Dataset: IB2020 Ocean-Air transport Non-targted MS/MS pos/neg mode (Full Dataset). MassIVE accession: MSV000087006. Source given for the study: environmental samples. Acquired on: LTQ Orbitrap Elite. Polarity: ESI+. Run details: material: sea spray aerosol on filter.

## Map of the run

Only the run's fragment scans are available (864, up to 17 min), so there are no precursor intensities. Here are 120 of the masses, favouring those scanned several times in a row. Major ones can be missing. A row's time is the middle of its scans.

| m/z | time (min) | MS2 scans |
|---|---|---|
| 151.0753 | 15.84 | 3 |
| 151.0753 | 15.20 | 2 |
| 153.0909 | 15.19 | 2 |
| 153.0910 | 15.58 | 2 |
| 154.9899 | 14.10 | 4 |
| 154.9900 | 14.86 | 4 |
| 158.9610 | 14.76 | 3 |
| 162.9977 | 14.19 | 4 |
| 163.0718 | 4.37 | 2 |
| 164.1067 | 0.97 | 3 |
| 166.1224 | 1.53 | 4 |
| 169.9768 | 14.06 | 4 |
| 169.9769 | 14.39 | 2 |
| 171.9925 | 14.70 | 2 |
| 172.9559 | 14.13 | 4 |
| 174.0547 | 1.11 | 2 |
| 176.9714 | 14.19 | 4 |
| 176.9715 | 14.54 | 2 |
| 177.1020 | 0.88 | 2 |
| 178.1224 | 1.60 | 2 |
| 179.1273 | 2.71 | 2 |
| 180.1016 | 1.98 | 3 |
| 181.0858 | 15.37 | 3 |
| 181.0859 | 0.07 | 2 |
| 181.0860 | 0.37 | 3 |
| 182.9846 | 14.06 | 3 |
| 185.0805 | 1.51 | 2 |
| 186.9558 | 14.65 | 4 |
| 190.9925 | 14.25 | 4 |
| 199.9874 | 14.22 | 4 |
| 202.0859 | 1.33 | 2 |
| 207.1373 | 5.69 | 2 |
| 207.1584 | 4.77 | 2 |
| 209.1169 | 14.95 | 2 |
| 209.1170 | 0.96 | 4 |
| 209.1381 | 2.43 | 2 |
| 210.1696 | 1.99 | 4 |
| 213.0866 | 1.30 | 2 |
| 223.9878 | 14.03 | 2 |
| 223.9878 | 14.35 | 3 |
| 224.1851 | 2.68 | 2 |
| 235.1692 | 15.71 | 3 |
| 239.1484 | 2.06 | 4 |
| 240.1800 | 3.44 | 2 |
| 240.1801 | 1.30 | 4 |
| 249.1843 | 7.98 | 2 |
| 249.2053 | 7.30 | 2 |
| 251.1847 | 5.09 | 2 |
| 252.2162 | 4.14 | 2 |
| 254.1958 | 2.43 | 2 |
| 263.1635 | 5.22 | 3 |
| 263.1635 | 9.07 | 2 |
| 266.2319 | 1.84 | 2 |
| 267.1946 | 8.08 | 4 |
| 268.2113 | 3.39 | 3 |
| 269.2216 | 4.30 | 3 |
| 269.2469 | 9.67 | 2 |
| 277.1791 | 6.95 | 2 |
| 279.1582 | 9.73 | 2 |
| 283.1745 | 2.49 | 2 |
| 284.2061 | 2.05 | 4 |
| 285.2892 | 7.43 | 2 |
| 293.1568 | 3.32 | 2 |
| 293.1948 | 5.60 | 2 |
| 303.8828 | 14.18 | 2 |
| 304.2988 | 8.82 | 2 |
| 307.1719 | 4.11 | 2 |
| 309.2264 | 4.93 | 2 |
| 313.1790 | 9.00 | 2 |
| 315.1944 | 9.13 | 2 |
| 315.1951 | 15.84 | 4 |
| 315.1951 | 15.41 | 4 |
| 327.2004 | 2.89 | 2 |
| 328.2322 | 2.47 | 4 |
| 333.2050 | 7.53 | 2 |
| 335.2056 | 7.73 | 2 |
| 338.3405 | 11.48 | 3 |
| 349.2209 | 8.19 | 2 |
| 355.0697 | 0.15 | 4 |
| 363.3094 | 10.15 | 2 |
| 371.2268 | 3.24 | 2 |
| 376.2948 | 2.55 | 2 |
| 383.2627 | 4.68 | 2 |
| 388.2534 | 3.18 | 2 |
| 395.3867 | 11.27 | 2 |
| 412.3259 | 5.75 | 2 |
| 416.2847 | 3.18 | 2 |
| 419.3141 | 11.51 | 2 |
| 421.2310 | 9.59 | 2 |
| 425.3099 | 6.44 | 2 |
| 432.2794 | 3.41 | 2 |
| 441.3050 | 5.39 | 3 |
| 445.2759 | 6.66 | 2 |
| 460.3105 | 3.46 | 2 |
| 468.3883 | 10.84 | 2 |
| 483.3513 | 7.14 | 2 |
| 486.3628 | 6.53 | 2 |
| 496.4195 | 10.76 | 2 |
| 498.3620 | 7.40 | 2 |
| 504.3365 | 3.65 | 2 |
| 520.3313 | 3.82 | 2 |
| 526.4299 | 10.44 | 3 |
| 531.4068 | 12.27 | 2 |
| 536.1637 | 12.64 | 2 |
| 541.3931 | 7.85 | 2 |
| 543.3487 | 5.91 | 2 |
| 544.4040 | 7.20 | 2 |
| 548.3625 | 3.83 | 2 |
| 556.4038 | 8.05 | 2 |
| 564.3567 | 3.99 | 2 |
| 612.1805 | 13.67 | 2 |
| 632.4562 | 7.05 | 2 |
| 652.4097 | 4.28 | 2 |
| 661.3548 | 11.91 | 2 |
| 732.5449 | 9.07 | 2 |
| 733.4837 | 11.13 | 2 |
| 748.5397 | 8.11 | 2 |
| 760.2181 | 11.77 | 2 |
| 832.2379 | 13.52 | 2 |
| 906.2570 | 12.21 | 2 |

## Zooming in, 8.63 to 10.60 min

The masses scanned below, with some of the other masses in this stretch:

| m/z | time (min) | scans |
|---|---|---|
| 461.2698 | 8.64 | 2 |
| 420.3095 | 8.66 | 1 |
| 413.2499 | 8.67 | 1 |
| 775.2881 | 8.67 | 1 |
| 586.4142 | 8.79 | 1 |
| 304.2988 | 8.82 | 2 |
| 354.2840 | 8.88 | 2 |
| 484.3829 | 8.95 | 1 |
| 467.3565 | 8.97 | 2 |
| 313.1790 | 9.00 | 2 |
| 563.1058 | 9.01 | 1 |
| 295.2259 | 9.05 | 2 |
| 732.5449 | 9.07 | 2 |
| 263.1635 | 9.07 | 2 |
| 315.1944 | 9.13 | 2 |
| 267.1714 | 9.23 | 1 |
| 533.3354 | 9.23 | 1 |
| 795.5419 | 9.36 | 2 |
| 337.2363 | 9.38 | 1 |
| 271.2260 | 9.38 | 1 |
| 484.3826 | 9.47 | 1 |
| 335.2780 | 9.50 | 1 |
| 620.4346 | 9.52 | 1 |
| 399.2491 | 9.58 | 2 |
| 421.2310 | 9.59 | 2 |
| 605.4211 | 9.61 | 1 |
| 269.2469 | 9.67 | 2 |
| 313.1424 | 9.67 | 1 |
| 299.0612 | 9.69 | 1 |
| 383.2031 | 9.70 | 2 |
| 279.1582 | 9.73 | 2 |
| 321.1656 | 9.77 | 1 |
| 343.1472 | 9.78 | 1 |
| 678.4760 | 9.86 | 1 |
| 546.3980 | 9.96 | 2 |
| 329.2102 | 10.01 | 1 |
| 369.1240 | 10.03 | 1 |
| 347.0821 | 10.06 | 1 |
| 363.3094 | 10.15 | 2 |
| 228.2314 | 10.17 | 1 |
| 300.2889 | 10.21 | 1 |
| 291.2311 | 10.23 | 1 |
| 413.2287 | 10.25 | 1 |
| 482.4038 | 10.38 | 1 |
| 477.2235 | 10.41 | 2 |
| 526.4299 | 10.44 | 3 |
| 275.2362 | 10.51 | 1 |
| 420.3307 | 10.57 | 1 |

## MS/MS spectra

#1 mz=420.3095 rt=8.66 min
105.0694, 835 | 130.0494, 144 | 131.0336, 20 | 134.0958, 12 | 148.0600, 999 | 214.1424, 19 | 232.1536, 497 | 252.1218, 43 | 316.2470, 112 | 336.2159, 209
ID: Likely formula C25H41NO4 ([M+H]+, ion C25H42NO4+). Class: Carboxylic acids and derivatives.
Assigned peaks:
  105.0694 = C8H9+
  130.0494 = C5H8NO3+
  148.0600 = C5H10NO4+
  232.1536 = C11H22NO4+
  252.1218 = C13H18NO4+
  316.2470 = C17H34NO4+
  336.2159 = C19H30NO4+

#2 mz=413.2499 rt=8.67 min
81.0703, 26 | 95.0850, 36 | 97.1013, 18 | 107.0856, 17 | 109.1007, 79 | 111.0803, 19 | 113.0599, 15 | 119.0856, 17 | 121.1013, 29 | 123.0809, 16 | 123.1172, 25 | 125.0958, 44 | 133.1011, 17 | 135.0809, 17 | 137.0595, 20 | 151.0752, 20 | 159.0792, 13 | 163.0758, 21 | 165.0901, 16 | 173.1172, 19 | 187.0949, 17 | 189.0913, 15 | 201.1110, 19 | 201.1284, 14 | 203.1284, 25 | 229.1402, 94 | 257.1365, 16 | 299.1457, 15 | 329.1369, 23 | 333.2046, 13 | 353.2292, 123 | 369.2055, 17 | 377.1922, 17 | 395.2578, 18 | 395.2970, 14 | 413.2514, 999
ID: Precursor loses C2H4O2 to 353.2292. Fragments with one fitting formula: 173.1172 C9H17O3+, 151.0752 C9H11O2+, 137.0595 C8H9O2+, 133.1011 C10H13+, 125.0958 C8H13O+, 121.1013 C9H13+, 119.0856 C9H11+, 111.0803 C7H11O+, 109.1007 C8H13+, 107.0856 C8H11+, 97.1013 C7H13+, 95.0850 C7H11+. Ranked ion formulas (unconfirmed): C20H38NaO7+, score 0.23. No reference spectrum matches.

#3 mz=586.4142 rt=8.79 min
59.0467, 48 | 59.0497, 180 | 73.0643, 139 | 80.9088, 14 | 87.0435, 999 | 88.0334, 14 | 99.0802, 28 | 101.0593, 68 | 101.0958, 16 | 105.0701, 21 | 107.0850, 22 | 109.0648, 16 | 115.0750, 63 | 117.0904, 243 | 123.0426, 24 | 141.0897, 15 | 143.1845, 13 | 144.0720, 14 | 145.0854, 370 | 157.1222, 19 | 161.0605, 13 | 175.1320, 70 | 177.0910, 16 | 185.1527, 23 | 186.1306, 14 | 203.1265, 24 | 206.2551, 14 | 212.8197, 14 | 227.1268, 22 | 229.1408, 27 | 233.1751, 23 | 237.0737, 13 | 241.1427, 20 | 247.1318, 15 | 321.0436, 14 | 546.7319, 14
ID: Likely formula C28H56O11 ([M+NH4]+, ion C28H60NO11+).
Assigned peaks:
  59.0497 = C3H7O+
  73.0643 = C4H9O+
  87.0435 = C4H7O2+
  101.0593 = C5H9O2+
  115.0750 = C6H11O2+
  117.0904 = C6H13O2+
  145.0854 = C7H13O3+
  175.1320 = C9H19O3+

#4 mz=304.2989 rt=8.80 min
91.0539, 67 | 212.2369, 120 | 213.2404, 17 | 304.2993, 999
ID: Benzododecinium, CCCCCCCCCCCC[N+](C)(C)Cc1ccccc1 or a close isomer (C21H38N, [M]+). Class: Benzene and substituted derivatives.
Assigned peaks:
  91.0539 = C7H7+
  212.2369 = C14H30N+
  304.2993 = C21H38N+ precursor

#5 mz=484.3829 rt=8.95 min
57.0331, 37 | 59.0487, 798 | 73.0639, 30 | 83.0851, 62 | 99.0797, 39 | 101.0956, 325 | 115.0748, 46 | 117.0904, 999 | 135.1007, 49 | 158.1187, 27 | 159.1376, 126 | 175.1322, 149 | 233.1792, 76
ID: Likely formula C24H50O8 ([M+NH4]+, ion C24H54NO8+). Class: Organooxygen compounds.
Assigned peaks:
  59.0487 = C3H7O+
  83.0851 = C6H11+
  101.0956 = C6H13O+
  115.0748 = C6H11O2+
  117.0904 = C6H13O2+
  135.1007 = C6H15O3+
  159.1376 = C9H19O2+
  175.1322 = C9H19O3+
Chance of each structure for C24H50O8 [M+NH4]+:
  CCCOC(C)COC(C)COC(C)COC(C)COC(C)COC(C)COC(C)CO, p=0.33
  CC(O)COC(C)COC(C)COC(C)COC(C)COC(C)COC(C)COC(C)C (in silico), p=0.13
  something else, p=0.54

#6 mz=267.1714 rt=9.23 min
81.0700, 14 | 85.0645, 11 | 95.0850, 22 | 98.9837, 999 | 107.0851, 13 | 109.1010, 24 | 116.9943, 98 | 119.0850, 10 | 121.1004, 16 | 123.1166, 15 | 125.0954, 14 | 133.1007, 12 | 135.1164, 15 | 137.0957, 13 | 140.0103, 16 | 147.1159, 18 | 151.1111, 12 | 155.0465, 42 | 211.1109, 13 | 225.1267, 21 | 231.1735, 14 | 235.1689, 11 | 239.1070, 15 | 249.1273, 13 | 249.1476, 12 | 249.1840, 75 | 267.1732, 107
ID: [M+H]+ of C12H27O4P, probably Tributyl phosphate, CCCCOP(=O)(OCCCC)OCCCC. Class: Organic phosphoric acids and derivatives.
Assigned peaks:
  98.9837 = H4O4P+
  155.0465 = C4H12O4P+
  267.1732 = C12H28O4P+ precursor
Chance of each structure for C12H27O4P [M+H]+:
  Tributyl phosphate, CCCCOP(=O)(OCCCC)OCCCC, p=0.83
  something else, p=0.17

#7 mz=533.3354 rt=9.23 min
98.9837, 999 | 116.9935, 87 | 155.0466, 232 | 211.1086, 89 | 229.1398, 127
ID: Comes out with scan 6, and together they fit one molecule, C12H27O4P, as [M+H]+ there and [2M+H]+ here. The ion is then C24H55O8P2+.
Assigned peaks:
  98.9837 = H4O4P+
  155.0466 = C4H12O4P+
  211.1086 = C8H20O4P+

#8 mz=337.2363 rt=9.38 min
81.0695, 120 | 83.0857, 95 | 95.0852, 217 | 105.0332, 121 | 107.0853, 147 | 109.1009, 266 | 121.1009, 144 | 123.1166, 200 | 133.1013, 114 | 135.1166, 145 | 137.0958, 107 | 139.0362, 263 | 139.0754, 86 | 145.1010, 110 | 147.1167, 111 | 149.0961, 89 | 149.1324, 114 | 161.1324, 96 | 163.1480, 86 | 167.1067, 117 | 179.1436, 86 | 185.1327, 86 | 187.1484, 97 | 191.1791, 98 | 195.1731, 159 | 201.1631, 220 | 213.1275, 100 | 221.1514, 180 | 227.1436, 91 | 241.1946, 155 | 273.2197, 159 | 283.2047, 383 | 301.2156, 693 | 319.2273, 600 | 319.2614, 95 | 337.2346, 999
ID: The ion is C20H33O4+.
Assigned peaks:
  81.0695 = C6H9+
  83.0857 = C6H11+
  95.0852 = C7H11+
  105.0332 = C7H5O+
  107.0853 = C8H11+
  109.1009 = C8H13+
  121.1009 = C9H13+
  123.1166 = C9H15+
  133.1013 = C10H13+
  135.1166 = C10H15+
  137.0958 = C9H13O+
  139.0754 = C8H11O2+
  145.1010 = C11H13+
  147.1167 = C11H15+
  149.0961 = C10H13O+
  149.1324 = C11H17+
  161.1324 = C12H17+
  163.1480 = C12H19+
  167.1067 = C10H15O2+
  185.1327 = C14H17+
  187.1484 = C14H19+
  191.1791 = C14H23+
  195.1731 = C13H23O+
  201.1631 = C15H21+
  241.1946 = C18H25+
  273.2197 = C19H29O+
  283.2047 = C20H27O+
  301.2156 = C20H29O2+
  337.2346 = C20H33O4+ precursor

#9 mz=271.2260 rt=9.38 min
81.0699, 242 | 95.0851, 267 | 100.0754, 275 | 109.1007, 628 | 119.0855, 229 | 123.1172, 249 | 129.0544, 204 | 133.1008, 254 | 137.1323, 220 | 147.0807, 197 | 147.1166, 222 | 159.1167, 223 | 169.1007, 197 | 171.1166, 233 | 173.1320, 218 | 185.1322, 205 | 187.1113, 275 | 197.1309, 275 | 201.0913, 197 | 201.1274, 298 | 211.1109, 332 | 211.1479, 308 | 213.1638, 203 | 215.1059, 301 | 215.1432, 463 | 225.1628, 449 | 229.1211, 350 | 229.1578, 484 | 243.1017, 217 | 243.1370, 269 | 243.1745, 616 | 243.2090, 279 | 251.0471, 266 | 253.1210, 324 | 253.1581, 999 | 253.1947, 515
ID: Ion formula probably C16H31O3+. A better scan would help confirm this.

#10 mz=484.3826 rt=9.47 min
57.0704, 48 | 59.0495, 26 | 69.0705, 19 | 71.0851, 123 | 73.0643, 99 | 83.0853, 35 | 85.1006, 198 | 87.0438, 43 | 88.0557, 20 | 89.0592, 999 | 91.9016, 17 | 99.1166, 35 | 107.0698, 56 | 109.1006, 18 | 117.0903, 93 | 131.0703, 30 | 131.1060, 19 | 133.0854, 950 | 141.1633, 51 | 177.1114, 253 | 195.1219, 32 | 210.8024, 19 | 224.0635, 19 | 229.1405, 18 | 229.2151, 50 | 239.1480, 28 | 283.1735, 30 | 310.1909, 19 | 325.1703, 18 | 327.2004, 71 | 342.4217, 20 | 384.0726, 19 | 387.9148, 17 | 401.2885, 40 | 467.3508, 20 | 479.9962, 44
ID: Tentatively CCCCCCCCCCOCCOCCOCCOCCOCCOCCOCCO or a related isomer (C24H50O8, [M+NH4]+).
Assigned peaks:
  57.0704 = C4H9+
  71.0851 = C5H11+
  73.0643 = C4H9O+
  85.1006 = C6H13+
  87.0438 = C4H7O2+
  89.0592 = C4H9O2+
  107.0698 = C4H11O3+
  117.0903 = C6H13O2+
  133.0854 = C6H13O3+
  141.1633 = C10H21+
  177.1114 = C8H17O4+
  229.2151 = C14H29O2+
  327.2004 = C14H31O8+

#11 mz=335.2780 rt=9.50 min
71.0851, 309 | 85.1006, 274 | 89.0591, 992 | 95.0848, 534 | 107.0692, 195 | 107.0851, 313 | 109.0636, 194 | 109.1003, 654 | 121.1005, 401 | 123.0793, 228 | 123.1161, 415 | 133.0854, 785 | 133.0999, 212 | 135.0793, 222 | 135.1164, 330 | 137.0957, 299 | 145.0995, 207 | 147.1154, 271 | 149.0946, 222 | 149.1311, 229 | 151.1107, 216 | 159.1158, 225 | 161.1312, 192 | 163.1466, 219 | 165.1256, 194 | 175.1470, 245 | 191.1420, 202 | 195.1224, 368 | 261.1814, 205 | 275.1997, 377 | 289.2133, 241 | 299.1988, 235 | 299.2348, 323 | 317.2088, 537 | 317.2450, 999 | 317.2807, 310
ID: The ion is C18H39O5+. Class: Organooxygen compounds. A better scan would help confirm this.
Assigned peaks:
  71.0851 = C5H11+
  85.1006 = C6H13+
  95.0848 = C7H11+
  107.0692 = C4H11O3+
  107.0851 = C8H11+
  109.0636 = C7H9O+
  109.1003 = C8H13+
  121.1005 = C9H13+
  123.0793 = C8H11O+
  123.1161 = C9H15+
  133.0999 = C10H13+
  135.0793 = C9H11O+
  135.1164 = C10H15+
  137.0957 = C9H13O+
  147.1154 = C11H15+
  149.0946 = C10H13O+
  149.1311 = C11H17+
  151.1107 = C10H15O+
  159.1158 = C12H15+
  161.1312 = C12H17+
  163.1466 = C12H19+
  175.1470 = C13H19+
  195.1224 = C8H19O5+

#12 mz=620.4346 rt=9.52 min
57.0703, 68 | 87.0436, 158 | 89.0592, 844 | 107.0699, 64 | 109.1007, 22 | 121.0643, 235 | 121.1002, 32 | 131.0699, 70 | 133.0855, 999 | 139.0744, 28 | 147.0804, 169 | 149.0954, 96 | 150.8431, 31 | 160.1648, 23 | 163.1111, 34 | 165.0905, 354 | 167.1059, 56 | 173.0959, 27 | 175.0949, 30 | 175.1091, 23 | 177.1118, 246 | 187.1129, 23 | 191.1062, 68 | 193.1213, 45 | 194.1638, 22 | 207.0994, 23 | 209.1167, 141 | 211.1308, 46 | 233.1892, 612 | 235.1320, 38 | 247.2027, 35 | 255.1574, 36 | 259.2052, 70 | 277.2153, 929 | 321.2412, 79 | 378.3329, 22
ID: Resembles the [M+NH4]+ spectrum of Nonoxynol-9 (CCCCCCCCCc1ccc(OCCOCCOCCOCCOCCOCCOCCOCCOCCO)cc1, m/z 634.4525); the precursor differs by -CH2. That gives C32H58O10 ([M+NH4]+). Reads as one CH2 fewer (demethylated form or lower homolog). The link is tentative.
Assigned peaks:
  57.0703 = C4H9+
  87.0436 = C4H7O2+
  89.0592 = C4H9O2+
  107.0699 = C4H11O3+
  121.0643 = C8H9O+
  131.0699 = C6H11O3+
  133.0855 = C6H13O3+
  147.0804 = C10H11O+
  149.0954 = C10H13O+
  163.1111 = C11H15O+
  165.0905 = C10H13O2+
  175.0949 = C8H15O4+
  177.1118 = C8H17O4+
  191.1062 = C12H15O2+
  193.1213 = C12H17O2+
  209.1167 = C12H17O3+
  233.1892 = C16H25O+
  259.2052 = C18H27O+
  277.2153 = C18H29O2+
  321.2412 = C20H33O3+

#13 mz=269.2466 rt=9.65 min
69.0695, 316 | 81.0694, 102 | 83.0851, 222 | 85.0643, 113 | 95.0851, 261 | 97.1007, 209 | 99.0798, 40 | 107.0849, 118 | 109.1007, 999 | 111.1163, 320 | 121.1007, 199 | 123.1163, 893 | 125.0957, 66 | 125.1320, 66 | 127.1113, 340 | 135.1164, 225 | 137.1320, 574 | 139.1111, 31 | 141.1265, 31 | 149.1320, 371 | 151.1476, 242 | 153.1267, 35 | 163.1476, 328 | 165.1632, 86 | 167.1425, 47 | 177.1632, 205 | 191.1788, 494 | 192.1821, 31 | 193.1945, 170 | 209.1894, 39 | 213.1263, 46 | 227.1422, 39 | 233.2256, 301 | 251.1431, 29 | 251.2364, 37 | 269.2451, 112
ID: Likely formula C17H32O2 ([M+H]+, ion C17H33O2+).
Assigned peaks:
  69.0695 = C5H9+
  81.0694 = C6H9+
  83.0851 = C6H11+
  85.0643 = C5H9O+
  95.0851 = C7H11+
  97.1007 = C7H13+
  99.0798 = C6H11O+
  107.0849 = C8H11+
  109.1007 = C8H13+
  111.1163 = C8H15+
  121.1007 = C9H13+
  123.1163 = C9H15+
  125.0957 = C8H13O+
  125.1320 = C9H17+
  127.1113 = C8H15O+
  135.1164 = C10H15+
  137.1320 = C10H17+
  151.1476 = C11H19+
  165.1632 = C12H21+
  167.1425 = C11H19O+
  191.1788 = C14H23+
  193.1945 = C14H25+
  233.2256 = C17H29+
  269.2451 = C17H33O2+ precursor
Chance of each structure for C17H32O2 [M+H]+:
  CC(O)CC1C(C)(O)CCC2C(C)(C)CCCC21C, p=0.16
  something else, p=0.84

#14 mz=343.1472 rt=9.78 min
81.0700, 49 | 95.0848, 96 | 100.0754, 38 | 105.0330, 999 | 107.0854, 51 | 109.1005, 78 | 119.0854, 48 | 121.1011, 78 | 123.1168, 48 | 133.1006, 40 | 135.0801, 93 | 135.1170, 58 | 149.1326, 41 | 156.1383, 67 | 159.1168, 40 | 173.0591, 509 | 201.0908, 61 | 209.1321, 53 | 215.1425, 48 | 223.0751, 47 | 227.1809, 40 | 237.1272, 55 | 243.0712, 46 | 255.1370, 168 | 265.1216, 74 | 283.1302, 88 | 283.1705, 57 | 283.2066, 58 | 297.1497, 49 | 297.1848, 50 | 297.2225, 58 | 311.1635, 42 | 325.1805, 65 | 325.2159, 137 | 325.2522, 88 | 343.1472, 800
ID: Fragments with one fitting formula: 135.0801 C9H11O+, 121.1011 C9H13+, 109.1005 C8H13+, 107.0854 C8H11+, 95.0848 C7H11+. No formula scored well. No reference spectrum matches.

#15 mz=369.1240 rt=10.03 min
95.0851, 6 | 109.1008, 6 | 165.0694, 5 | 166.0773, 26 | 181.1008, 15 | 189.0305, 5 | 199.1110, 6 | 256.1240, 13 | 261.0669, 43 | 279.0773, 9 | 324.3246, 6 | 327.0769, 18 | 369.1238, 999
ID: Likely formula C21H21O4P ([M+H]+, ion C21H22O4P+). Class: Organic phosphoric acids and derivatives.
Assigned peaks:
  95.0851 = C7H11+
  109.1008 = C8H13+
  165.0694 = C13H9+
  166.0773 = C13H10+•
  181.1008 = C14H13+
  189.0305 = C7H10O4P+
  199.1110 = C14H15O+
  256.1240 = C20H16+•
  261.0669 = C14H14O3P+
  279.0773 = C14H16O4P+
  327.0769 = C18H16O4P+
  369.1238 = C21H22O4P+ precursor

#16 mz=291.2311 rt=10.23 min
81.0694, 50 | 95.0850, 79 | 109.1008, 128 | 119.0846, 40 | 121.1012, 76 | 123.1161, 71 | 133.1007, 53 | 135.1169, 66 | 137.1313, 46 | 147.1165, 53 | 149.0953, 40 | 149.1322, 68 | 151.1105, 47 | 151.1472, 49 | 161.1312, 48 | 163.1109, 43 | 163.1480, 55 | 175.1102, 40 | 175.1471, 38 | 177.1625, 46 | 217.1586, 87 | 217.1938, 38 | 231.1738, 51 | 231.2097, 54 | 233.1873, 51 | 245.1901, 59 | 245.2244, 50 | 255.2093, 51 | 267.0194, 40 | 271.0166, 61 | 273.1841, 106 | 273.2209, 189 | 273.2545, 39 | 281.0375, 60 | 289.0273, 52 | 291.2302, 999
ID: The ion is C19H31O2+.
Assigned peaks:
  81.0694 = C6H9+
  95.0850 = C7H11+
  109.1008 = C8H13+
  119.0846 = C9H11+
  121.1012 = C9H13+
  123.1161 = C9H15+
  133.1007 = C10H13+
  135.1169 = C10H15+
  137.1313 = C10H17+
  147.1165 = C11H15+
  149.0953 = C10H13O+
  149.1322 = C11H17+
  151.1105 = C10H15O+
  151.1472 = C11H19+
  161.1312 = C12H17+
  163.1109 = C11H15O+
  163.1480 = C12H19+
  175.1102 = C12H15O+
  175.1471 = C13H19+
  177.1625 = C13H21+
  217.1586 = C15H21O+
  217.1938 = C16H25+
  231.1738 = C16H23O+
  231.2097 = C17H27+
  245.1901 = C17H25O+
  255.2093 = C19H27+
  273.2209 = C19H29O+
  291.2302 = C19H31O2+ precursor

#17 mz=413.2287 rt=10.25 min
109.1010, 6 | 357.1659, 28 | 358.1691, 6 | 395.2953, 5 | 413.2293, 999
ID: The ion is C23H34NaO5+.
Assigned peaks:
  109.1010 = C8H13+
  357.1659 = C19H26NaO5+
  413.2293 = C23H34NaO5+ precursor

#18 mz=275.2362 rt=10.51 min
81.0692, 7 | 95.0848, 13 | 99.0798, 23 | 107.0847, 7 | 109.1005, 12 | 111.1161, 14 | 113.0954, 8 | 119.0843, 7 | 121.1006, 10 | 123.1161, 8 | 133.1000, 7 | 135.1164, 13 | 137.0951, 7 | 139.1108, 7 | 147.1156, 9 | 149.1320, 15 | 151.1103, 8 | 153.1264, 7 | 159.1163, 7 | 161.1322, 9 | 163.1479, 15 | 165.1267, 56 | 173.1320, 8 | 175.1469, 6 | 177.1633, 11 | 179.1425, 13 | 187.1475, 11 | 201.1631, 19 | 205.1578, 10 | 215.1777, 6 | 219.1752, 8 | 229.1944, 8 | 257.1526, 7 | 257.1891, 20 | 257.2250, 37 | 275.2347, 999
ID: The ion is C19H31O+.
Assigned peaks:
  81.0692 = C6H9+
  95.0848 = C7H11+
  99.0798 = C6H11O+
  107.0847 = C8H11+
  109.1005 = C8H13+
  111.1161 = C8H15+
  113.0954 = C7H13O+
  119.0843 = C9H11+
  121.1006 = C9H13+
  123.1161 = C9H15+
  133.1000 = C10H13+
  135.1164 = C10H15+
  137.0951 = C9H13O+
  139.1108 = C9H15O+
  147.1156 = C11H15+
  149.1320 = C11H17+
  151.1103 = C10H15O+
  153.1264 = C10H17O+
  159.1163 = C12H15+
  161.1322 = C12H17+
  163.1479 = C12H19+
  165.1267 = C11H17O+
  173.1320 = C13H17+
  175.1469 = C13H19+
  177.1633 = C13H21+
  179.1425 = C12H19O+
  187.1475 = C14H19+
  201.1631 = C15H21+
  205.1578 = C14H21O+
  215.1777 = C16H23+
  229.1944 = C17H25+
  257.2250 = C19H29+
  275.2347 = C19H31O+ precursor

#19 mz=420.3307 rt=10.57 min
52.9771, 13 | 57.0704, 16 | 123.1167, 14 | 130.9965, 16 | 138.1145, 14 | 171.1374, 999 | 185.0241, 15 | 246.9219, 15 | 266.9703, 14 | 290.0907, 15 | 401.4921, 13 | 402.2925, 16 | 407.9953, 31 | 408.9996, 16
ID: The ion is C22H46NO6+.
Assigned peaks:
  171.1374 = C10H19O2+

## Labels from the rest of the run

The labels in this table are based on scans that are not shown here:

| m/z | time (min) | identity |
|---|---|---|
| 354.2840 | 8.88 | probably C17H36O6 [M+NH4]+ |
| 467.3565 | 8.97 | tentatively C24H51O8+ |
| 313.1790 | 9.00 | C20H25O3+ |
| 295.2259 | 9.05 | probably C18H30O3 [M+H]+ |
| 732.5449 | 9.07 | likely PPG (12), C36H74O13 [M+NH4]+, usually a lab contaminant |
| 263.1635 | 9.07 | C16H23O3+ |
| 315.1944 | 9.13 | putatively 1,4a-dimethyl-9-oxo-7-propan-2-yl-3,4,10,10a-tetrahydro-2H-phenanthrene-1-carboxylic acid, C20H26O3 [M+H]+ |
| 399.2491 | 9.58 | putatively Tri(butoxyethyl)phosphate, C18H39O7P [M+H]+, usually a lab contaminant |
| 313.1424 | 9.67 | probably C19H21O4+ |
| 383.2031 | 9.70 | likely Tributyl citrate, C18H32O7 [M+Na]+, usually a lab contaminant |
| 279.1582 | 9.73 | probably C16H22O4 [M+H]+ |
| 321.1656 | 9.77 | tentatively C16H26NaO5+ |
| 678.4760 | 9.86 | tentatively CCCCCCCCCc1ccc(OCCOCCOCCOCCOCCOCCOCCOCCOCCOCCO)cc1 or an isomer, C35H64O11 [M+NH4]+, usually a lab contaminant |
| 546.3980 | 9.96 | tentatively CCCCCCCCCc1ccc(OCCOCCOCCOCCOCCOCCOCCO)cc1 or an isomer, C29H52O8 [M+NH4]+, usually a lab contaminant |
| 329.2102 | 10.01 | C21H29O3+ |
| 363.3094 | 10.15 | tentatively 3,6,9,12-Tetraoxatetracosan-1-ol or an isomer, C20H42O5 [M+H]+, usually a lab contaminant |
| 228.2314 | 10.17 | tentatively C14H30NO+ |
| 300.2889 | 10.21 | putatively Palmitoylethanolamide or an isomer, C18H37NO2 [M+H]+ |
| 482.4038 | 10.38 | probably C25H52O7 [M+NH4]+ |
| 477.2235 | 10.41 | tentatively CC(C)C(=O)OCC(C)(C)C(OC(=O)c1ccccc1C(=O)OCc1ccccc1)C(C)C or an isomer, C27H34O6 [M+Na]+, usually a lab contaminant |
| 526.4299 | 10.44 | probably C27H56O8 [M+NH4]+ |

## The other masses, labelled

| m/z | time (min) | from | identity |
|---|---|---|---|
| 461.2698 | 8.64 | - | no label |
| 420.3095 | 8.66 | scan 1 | probably C25H41NO4 [M+H]+ |
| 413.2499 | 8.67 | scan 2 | no label |
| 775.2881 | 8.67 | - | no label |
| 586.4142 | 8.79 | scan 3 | probably C28H56O11 [M+NH4]+ |
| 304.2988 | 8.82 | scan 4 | Benzododecinium or an isomer, C21H38N [M]+, usually a lab contaminant |
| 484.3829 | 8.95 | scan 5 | probably C24H50O8 [M+NH4]+ |
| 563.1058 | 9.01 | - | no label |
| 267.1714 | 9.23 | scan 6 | likely Tributyl phosphate, C12H27O4P [M+H]+, usually a lab contaminant |
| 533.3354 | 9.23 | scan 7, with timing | probably [2M+H]+ of the molecule that gives 267.1714 (likely Tributyl phosphate), usually a lab contaminant |
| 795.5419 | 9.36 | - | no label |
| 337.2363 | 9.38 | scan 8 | C20H33O4+ |
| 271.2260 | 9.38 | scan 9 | tentatively C16H31O3+ |
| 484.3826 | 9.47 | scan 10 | tentatively CCCCCCCCCCOCCOCCOCCOCCOCCOCCOCCO or an isomer, C24H50O8 [M+NH4]+, usually a lab contaminant |
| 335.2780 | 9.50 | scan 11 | probably C18H39O5+ |
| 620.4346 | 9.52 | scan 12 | probably C32H58O10 [M+NH4]+ |
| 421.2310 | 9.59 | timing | probably [M+Na]+ of the molecule that gives 399.2491 (putatively Tri(butoxyethyl)phosphate), usually a lab contaminant |
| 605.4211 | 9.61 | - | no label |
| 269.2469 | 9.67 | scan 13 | probably C17H32O2 [M+H]+ |
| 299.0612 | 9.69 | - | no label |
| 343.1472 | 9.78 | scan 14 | no label |
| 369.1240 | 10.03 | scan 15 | probably C21H21O4P [M+H]+ |
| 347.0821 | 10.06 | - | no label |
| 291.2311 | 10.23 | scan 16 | C19H31O2+ |
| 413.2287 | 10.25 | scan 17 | C23H34NaO5+ |
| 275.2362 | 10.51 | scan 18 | C19H31O+ |
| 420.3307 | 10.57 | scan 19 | C22H46NO6+ |

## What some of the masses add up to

- At 9.23 min, 2 masses probably come from one molecule, likely Tributyl phosphate (C12H27O4P), usually a lab contaminant: 267.1714 [M+H]+ and 533.3354 [2M+H]+.
- At 9.58 min, 2 masses probably come from one molecule, putatively Tri(butoxyethyl)phosphate (C18H39O7P), usually a lab contaminant: 399.2491 [M+H]+ and 421.2310 [M+Na]+.